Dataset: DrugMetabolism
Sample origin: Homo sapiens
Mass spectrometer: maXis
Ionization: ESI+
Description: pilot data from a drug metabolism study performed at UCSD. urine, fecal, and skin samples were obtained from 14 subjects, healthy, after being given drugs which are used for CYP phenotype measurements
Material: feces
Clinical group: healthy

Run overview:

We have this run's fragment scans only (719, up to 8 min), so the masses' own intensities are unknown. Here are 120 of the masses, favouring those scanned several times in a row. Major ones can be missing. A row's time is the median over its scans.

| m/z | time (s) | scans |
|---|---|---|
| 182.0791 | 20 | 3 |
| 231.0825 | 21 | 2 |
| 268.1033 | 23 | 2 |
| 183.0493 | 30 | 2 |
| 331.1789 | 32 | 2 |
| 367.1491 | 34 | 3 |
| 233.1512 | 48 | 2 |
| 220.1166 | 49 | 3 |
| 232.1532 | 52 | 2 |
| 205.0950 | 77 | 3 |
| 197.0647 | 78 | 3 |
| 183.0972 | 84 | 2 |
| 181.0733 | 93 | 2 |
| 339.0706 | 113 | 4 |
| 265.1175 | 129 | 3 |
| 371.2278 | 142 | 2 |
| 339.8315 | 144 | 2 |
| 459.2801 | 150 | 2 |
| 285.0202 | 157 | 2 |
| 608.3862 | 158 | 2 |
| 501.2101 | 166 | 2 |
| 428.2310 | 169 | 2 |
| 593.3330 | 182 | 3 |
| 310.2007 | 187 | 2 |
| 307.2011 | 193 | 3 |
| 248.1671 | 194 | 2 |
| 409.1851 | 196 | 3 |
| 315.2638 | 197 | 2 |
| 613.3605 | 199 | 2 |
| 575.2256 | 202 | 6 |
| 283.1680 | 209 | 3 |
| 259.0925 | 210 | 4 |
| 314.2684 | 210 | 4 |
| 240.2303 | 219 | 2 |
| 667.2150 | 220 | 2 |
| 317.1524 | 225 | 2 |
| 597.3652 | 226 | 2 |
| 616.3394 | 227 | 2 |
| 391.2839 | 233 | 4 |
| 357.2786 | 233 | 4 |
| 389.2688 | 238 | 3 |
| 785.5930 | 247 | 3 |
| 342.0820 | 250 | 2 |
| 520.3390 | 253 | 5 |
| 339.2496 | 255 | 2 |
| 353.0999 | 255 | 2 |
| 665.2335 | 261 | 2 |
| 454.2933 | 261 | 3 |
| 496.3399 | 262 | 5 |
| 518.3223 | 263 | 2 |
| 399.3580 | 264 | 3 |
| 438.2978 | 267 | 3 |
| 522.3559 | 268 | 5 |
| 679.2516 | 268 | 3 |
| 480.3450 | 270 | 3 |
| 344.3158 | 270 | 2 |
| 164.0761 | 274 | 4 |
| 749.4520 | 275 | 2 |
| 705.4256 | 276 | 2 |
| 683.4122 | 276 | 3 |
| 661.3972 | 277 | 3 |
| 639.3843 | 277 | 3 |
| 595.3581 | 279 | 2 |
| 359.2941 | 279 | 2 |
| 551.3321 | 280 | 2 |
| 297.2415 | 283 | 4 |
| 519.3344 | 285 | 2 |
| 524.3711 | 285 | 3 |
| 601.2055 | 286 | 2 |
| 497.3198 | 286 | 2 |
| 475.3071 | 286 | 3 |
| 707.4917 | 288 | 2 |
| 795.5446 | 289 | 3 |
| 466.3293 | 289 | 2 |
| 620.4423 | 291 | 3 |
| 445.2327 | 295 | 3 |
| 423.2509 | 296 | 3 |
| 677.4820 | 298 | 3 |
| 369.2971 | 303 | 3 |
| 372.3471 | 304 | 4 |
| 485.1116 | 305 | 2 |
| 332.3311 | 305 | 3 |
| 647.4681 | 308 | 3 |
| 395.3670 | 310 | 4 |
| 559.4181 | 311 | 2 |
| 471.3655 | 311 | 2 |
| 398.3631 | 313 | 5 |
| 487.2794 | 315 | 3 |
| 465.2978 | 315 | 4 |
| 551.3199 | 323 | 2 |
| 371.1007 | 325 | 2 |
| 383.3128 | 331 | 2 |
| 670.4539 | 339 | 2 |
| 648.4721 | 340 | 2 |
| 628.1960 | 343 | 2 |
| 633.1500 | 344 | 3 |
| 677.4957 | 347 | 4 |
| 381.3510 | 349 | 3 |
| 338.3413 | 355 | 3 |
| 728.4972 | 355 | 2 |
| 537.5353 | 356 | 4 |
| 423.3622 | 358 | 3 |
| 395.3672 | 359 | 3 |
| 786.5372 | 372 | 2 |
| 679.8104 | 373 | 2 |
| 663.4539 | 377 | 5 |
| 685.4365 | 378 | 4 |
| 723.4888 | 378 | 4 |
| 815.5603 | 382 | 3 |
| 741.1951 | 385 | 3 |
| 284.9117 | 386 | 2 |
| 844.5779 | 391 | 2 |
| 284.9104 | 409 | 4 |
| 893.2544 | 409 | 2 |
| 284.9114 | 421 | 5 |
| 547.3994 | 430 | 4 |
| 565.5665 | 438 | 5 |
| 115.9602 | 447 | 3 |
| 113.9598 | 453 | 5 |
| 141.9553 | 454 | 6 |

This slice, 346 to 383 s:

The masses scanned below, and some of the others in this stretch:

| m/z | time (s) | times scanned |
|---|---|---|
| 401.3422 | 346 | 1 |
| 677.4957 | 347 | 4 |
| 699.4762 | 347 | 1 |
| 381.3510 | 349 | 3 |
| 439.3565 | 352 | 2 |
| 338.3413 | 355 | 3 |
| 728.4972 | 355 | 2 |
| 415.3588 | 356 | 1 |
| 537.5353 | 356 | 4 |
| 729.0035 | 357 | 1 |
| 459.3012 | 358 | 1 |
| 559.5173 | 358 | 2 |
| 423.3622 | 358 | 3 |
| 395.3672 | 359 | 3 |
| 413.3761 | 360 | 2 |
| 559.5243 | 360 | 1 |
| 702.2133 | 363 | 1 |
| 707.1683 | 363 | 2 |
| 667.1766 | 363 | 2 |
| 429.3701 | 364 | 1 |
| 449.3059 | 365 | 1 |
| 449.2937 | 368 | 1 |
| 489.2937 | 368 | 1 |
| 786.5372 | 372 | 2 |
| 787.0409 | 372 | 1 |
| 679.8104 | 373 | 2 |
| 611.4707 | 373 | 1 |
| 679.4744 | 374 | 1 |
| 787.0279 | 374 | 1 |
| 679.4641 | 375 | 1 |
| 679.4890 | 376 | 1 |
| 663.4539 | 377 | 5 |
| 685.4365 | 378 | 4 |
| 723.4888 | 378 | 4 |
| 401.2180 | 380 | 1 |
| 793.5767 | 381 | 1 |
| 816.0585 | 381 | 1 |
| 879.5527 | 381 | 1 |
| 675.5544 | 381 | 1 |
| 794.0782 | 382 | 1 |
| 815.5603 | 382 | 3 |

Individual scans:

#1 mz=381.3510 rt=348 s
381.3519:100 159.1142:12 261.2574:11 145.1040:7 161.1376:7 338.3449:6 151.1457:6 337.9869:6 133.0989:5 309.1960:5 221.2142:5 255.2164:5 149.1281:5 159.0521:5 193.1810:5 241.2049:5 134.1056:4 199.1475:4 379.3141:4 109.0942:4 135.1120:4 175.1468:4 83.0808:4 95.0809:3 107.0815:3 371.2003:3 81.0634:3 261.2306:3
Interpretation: Ion formula probably C28H45+. A better scan would help confirm this.

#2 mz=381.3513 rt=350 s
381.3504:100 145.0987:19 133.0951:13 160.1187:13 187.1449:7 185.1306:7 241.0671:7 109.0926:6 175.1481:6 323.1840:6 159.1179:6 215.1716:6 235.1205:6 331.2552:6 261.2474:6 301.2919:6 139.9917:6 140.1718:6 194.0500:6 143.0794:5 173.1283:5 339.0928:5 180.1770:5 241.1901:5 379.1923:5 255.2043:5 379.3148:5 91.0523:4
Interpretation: Ion formula probably C28H45+. A better scan would help confirm this.

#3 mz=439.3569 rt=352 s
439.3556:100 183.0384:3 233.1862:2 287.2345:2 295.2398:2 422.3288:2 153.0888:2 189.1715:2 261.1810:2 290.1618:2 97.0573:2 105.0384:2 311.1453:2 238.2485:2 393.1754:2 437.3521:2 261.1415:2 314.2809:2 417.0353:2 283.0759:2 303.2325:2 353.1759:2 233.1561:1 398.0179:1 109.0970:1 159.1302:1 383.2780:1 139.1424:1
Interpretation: Composition C30H47O2+; not identified further. A better scan would help confirm this.

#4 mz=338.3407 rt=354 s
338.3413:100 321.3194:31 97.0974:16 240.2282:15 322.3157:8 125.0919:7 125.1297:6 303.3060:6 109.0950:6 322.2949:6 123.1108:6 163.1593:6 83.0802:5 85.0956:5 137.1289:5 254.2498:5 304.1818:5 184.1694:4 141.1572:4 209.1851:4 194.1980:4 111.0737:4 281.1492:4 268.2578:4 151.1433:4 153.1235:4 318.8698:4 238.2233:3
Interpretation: Ion formula probably C22H44NO+.

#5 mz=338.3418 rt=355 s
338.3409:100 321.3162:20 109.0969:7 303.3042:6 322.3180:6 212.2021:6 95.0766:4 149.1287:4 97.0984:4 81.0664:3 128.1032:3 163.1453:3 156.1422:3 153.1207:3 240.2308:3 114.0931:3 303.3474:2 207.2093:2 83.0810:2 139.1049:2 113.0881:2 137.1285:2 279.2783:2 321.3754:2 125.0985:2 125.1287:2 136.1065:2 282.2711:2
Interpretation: Likely the lipid FA 22:1 amide (C22H43NO, [M+H]+).

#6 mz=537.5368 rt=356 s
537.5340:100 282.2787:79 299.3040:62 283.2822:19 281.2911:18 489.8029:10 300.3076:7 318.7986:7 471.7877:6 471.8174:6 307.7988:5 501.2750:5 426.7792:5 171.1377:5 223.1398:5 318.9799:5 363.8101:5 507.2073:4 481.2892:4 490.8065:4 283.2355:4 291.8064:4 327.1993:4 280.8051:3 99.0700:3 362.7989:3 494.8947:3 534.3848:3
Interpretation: Tentatively N-[2-(hexadecanoylamino)ethyl]hexadecanamide, CCCCCCCCCCCCCCCC(=O)NCCNC(=O)CCCCCCCCCCCCCCC or a related isomer (C34H68N2O2, [M+H]+). Estimated probability 0.63. Class: Fatty Acyls. A better scan would help confirm this.
Annotated peaks:
  171.1377 C10H19O2+
  281.2911 C18H37N2+
  282.2787 C18H36NO+
  283.2355 C16H31N2O2+
  299.3040 C18H39N2O+
  537.5340 C34H69N2O2+ precursor

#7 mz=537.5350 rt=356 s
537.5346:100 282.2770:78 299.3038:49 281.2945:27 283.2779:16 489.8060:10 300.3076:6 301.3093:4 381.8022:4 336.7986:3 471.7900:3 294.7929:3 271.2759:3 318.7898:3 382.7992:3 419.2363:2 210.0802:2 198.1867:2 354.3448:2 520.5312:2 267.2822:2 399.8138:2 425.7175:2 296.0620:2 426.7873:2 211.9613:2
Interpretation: Tentatively N-[2-(hexadecanoylamino)ethyl]hexadecanamide, CCCCCCCCCCCCCCCC(=O)NCCNC(=O)CCCCCCCCCCCCCCC or a related isomer (C34H68N2O2, [M+H]+). Estimated probability 0.64.
Annotated peaks:
  281.2945 C18H37N2+
  282.2770 C18H36NO+
  299.3038 C18H39N2O+
  537.5346 C34H69N2O2+ precursor

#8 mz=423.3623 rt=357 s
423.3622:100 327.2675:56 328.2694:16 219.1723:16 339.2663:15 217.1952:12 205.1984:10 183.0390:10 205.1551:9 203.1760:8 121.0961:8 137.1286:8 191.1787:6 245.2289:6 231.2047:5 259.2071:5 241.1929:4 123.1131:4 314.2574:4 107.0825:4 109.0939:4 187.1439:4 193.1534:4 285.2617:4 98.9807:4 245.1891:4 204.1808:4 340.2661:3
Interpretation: C30H47O+; most likely C30H46O as [M+H]+. No structure assigned. Estimated probability 0.81.
Annotated peaks:
  191.1787 C14H23+
  217.1952 C16H25+
  219.1723 C15H23O+
  241.1929 C18H25+ (loss of C12H22O)
  245.1891 C17H25O+ (loss of C13H22)
  259.2071 C18H27O+ (loss of C12H20)
  327.2675 C23H35O+ (loss of C7H12)
  339.2663 C24H35O+ (loss of C6H12)
  423.3622 C30H47O+ precursor

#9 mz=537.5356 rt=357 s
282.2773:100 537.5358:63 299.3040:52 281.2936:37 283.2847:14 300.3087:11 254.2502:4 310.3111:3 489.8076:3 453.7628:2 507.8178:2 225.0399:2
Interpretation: Tentatively N-[2-(hexadecanoylamino)ethyl]hexadecanamide, CCCCCCCCCCCCCCCC(=O)NCCNC(=O)CCCCCCCCCCCCCCC or a related isomer (C34H68N2O2, [M+H]+). Estimated probability 0.66.
Annotated peaks:
  281.2936 C18H37N2+
  282.2773 C18H36NO+
  299.3040 C18H39N2O+
  537.5358 C34H69N2O2+ precursor

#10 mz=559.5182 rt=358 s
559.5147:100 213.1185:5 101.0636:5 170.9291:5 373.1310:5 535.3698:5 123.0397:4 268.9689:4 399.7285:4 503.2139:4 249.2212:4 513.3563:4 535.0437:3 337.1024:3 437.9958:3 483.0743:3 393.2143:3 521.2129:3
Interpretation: Appears at about the same time as scan 6, and together they fit one molecule, C34H68N2O2, as [M+H]+ there and [M+Na]+ here. So this ion is probably C34H68N2NaO2+.

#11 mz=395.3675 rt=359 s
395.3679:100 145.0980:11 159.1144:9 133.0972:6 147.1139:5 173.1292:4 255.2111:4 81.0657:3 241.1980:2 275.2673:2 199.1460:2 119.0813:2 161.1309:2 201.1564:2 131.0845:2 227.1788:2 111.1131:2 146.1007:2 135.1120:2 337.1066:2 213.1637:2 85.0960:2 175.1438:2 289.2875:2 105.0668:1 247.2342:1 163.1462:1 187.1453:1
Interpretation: Composition C29H47+; not identified further. A better scan would help confirm this.

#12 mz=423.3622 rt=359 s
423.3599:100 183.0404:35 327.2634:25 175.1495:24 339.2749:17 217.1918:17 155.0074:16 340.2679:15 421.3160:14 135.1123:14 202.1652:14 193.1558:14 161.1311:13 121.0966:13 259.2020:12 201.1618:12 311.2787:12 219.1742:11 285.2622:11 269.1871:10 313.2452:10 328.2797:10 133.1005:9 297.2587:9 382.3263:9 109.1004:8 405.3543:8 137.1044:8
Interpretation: Composition C30H47O+; not identified further. A better scan would help confirm this.

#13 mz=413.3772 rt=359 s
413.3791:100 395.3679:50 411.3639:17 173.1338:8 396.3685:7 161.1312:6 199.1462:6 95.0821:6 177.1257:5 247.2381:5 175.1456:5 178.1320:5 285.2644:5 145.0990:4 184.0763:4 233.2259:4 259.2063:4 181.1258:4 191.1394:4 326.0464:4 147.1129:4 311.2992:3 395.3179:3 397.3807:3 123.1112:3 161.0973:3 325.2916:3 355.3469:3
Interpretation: Composition C29H49O+; not identified further. Estimated probability 0.95.
Candidates for C29H48O [M+H]+, with the chance of each:
  24-Methylenelophenol, C=C(CCC(C)C1CCC2C3=CCC4C(C)C(O)CCC4(C)C3CCC21C)C(C)C: 0.27
  CC(C)CCCC(C)C1CC=C2C3=CCC4C(C)(C)C(O)CCC4(C)C3CCC21C: 0.07
  other: 0.66
Annotated peaks:
  145.0990 C11H13+
  161.1312 C12H17+
  175.1456 C13H19+
  177.1257 C12H17O+
  199.1462 C15H19+
  233.2259 C17H29+ (loss of C12H20O)
  259.2063 C18H27O+ (loss of C11H22)
  395.3679 C29H47+ (loss of H2O)
  413.3791 C29H49O+ precursor

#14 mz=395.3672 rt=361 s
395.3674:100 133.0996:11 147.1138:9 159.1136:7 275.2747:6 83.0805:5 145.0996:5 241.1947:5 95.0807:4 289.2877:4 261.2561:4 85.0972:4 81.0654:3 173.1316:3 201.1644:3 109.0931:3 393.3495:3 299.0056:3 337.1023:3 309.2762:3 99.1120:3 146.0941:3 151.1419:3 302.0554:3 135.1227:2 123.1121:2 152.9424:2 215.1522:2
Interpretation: Ion formula probably C29H47+.

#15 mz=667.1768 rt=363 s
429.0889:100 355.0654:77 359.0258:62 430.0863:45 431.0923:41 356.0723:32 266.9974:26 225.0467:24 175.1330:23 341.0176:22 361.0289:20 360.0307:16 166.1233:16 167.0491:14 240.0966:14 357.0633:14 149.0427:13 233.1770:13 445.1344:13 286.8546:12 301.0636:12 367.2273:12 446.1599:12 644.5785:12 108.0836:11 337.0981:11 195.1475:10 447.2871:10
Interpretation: Reads as siloxane background ion. A better scan would help confirm this. Estimated probability 0.93.

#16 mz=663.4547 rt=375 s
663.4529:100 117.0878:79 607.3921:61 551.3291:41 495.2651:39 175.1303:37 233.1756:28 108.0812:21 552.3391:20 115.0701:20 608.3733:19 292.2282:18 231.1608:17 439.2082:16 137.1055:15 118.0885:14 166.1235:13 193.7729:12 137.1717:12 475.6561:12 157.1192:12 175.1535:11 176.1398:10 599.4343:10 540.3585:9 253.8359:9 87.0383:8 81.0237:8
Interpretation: Composition C42H64O4P+; not identified further. A better scan would help confirm this.

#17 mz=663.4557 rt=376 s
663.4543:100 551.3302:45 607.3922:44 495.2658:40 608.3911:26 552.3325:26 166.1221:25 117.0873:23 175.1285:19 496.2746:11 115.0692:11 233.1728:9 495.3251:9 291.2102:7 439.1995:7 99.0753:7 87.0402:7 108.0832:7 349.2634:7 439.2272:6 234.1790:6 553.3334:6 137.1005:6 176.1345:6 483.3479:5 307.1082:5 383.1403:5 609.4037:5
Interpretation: Tentatively Tris(2,4-di-tert-butylphenyl)phosphate, CC(C)(C)c1ccc(OP(=O)(Oc2ccc(C(C)(C)C)cc2C(C)(C)C)Oc2ccc(C(C)(C)C)cc2C(C)(C)C)c(C(C)(C)C)c1 (C42H63O4P, [M+H]+). Estimated probability 0.53. Class: Organic phosphoric acids and derivatives.
Candidates for C42H63O4P [M+H]+, with the chance of each:
  Tris(2,4-di-tert-butylphenyl)phosphate, CC(C)(C)c1ccc(OP(=O)(Oc2ccc(C(C)(C)C)cc2C(C)(C)C)Oc2ccc(C(C)(C)C)cc2C(C)(C)C)c(C(C)(C)C)c1: 0.53
  tris(2,6-ditert-butylphenyl) phosphate, CC(C)(C)c1cccc(C(C)(C)C)c1OP(=O)(Oc1c(C(C)(C)C)cccc1C(C)(C)C)Oc1c(C(C)(C)C)cccc1C(C)(C)C: 0.06
  other: 0.41
Annotated peaks:
  383.1403 C22H24O4P+
  439.1995 C26H32O4P+
  495.2658 C30H40O4P+ (loss of C12H24)
  551.3302 C34H48O4P+ (loss of C8H16)
  607.3922 C38H56O4P+ (loss of C4H8)
  609.4037 C38H58O4P+ (loss of C4H6)
  663.4543 C42H64O4P+ precursor

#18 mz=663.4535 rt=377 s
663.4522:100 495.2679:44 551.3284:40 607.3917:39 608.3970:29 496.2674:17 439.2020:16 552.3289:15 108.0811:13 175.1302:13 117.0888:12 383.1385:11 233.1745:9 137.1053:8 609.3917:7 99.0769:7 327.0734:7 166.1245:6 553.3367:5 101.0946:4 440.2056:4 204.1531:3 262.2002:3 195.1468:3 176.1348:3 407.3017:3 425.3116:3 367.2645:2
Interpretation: Tentative: Tris(2,4-di-tert-butylphenyl)phosphate (C42H63O4P, [M+H]+), CC(C)(C)c1cc(C(C)(C)C)ccc1OP(=O)(Oc1ccc(C(C)(C)C)cc1C(C)(C)C)Oc1ccc(C(C)(C)C)cc1C(C)(C)C, or a close isomer.
Annotated peaks:
  327.0734 C18H16O4P+
  383.1385 C22H24O4P+
  439.2020 C26H32O4P+
  495.2679 C30H40O4P+ (loss of C12H24)
  551.3284 C34H48O4P+ (loss of C8H16)
  553.3367 C34H50O4P+ (loss of C8H14)
  607.3917 C38H56O4P+ (loss of C4H8)

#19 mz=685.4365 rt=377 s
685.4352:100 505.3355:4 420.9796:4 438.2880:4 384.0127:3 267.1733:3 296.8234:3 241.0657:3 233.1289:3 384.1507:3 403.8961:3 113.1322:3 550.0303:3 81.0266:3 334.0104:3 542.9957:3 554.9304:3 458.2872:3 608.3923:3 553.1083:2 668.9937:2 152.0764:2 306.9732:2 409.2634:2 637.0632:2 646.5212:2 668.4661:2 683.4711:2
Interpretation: Elutes with scan 17, and the two masses fit one molecule, C42H63O4P, as [M+H]+ there and [M+Na]+ here. So this ion is probably C42H63NaO4P+.

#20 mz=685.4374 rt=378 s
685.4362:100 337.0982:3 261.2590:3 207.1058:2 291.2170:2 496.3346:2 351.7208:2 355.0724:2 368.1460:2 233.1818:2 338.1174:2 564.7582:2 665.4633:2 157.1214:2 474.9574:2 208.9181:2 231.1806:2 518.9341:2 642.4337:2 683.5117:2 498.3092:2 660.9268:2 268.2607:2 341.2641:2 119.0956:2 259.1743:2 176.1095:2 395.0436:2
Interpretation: Appears at about the same time as scan 17, and the two masses fit one molecule, C42H63O4P, as [M+H]+ there and [M+Na]+ here. The ion is then C42H63NaO4P+.

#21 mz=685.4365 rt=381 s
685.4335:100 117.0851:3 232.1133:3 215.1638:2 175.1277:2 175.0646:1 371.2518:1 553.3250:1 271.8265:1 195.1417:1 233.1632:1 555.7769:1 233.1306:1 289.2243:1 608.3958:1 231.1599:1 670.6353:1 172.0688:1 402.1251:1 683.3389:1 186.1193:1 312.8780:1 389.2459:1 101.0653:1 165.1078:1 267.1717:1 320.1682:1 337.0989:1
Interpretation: Appears at about the same time as scan 17, and together they fit one molecule, C42H63O4P, as [M+H]+ there and [M+Na]+ here. The ion is then C42H63NaO4P+.

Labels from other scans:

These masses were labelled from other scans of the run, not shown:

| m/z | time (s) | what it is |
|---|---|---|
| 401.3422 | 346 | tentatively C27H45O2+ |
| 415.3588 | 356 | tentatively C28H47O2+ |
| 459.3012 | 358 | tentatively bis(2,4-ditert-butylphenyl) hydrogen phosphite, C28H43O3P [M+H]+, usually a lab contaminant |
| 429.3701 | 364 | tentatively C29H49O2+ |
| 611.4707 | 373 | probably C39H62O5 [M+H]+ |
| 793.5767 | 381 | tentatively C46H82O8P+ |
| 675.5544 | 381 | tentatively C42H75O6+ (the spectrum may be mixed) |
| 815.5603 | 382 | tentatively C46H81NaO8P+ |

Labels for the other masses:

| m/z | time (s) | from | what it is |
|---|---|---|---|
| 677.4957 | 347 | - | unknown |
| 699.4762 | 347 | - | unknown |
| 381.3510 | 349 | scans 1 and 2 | tentatively C28H45+ |
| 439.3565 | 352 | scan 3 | probably C30H47O2+ |
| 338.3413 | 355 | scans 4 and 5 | likely FA 22:1 amide, C22H43NO [M+H]+, usually a lab contaminant |
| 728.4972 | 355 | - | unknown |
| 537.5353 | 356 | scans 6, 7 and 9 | tentatively N-[2-(hexadecanoylamino)ethyl]hexadecanamide or an isomer, C34H68N2O2 [M+H]+, usually a lab contaminant |
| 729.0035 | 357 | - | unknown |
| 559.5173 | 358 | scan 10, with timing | probably [M+Na]+ of the molecule that gives 537.5353 (tentatively N-[2-(hexadecanoylamino)ethyl]hexadecanamide or an isomer), usually a lab contaminant |
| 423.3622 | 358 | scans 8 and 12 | probably C30H46O [M+H]+ |
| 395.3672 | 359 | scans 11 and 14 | probably C29H47+ |
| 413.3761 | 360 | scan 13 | C29H49O+ |
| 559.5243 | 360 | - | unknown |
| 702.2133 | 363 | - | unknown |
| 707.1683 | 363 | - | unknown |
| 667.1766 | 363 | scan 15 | probably a siloxane background ion |
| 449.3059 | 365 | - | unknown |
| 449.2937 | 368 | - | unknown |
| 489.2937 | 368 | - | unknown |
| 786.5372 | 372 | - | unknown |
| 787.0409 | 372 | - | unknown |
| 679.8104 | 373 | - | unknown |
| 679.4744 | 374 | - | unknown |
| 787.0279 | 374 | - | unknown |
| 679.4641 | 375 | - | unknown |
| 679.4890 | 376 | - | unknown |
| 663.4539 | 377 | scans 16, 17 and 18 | tentatively Tris(2,4-di-tert-butylphenyl)phosphate, C42H63O4P [M+H]+, usually a lab contaminant |
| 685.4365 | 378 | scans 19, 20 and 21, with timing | probably [M+Na]+ of the molecule that gives 663.4539 (tentatively Tris(2,4-di-tert-butylphenyl)phosphate), usually a lab contaminant |
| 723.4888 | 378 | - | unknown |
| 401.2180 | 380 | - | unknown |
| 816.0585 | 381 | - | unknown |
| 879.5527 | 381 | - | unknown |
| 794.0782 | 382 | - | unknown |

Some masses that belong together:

- At 356 s, 2 masses probably come from one molecule, tentatively N-[2-(hexadecanoylamino)ethyl]hexadecanamide or an isomer (C34H68N2O2), usually a lab contaminant: 537.5353 [M+H]+ and 559.5173 [M+Na]+.
- At 377 s, 2 masses probably come from one molecule, tentatively Tris(2,4-di-tert-butylphenyl)phosphate (C42H63O4P), usually a lab contaminant: 663.4539 [M+H]+ and 685.4365 [M+Na]+.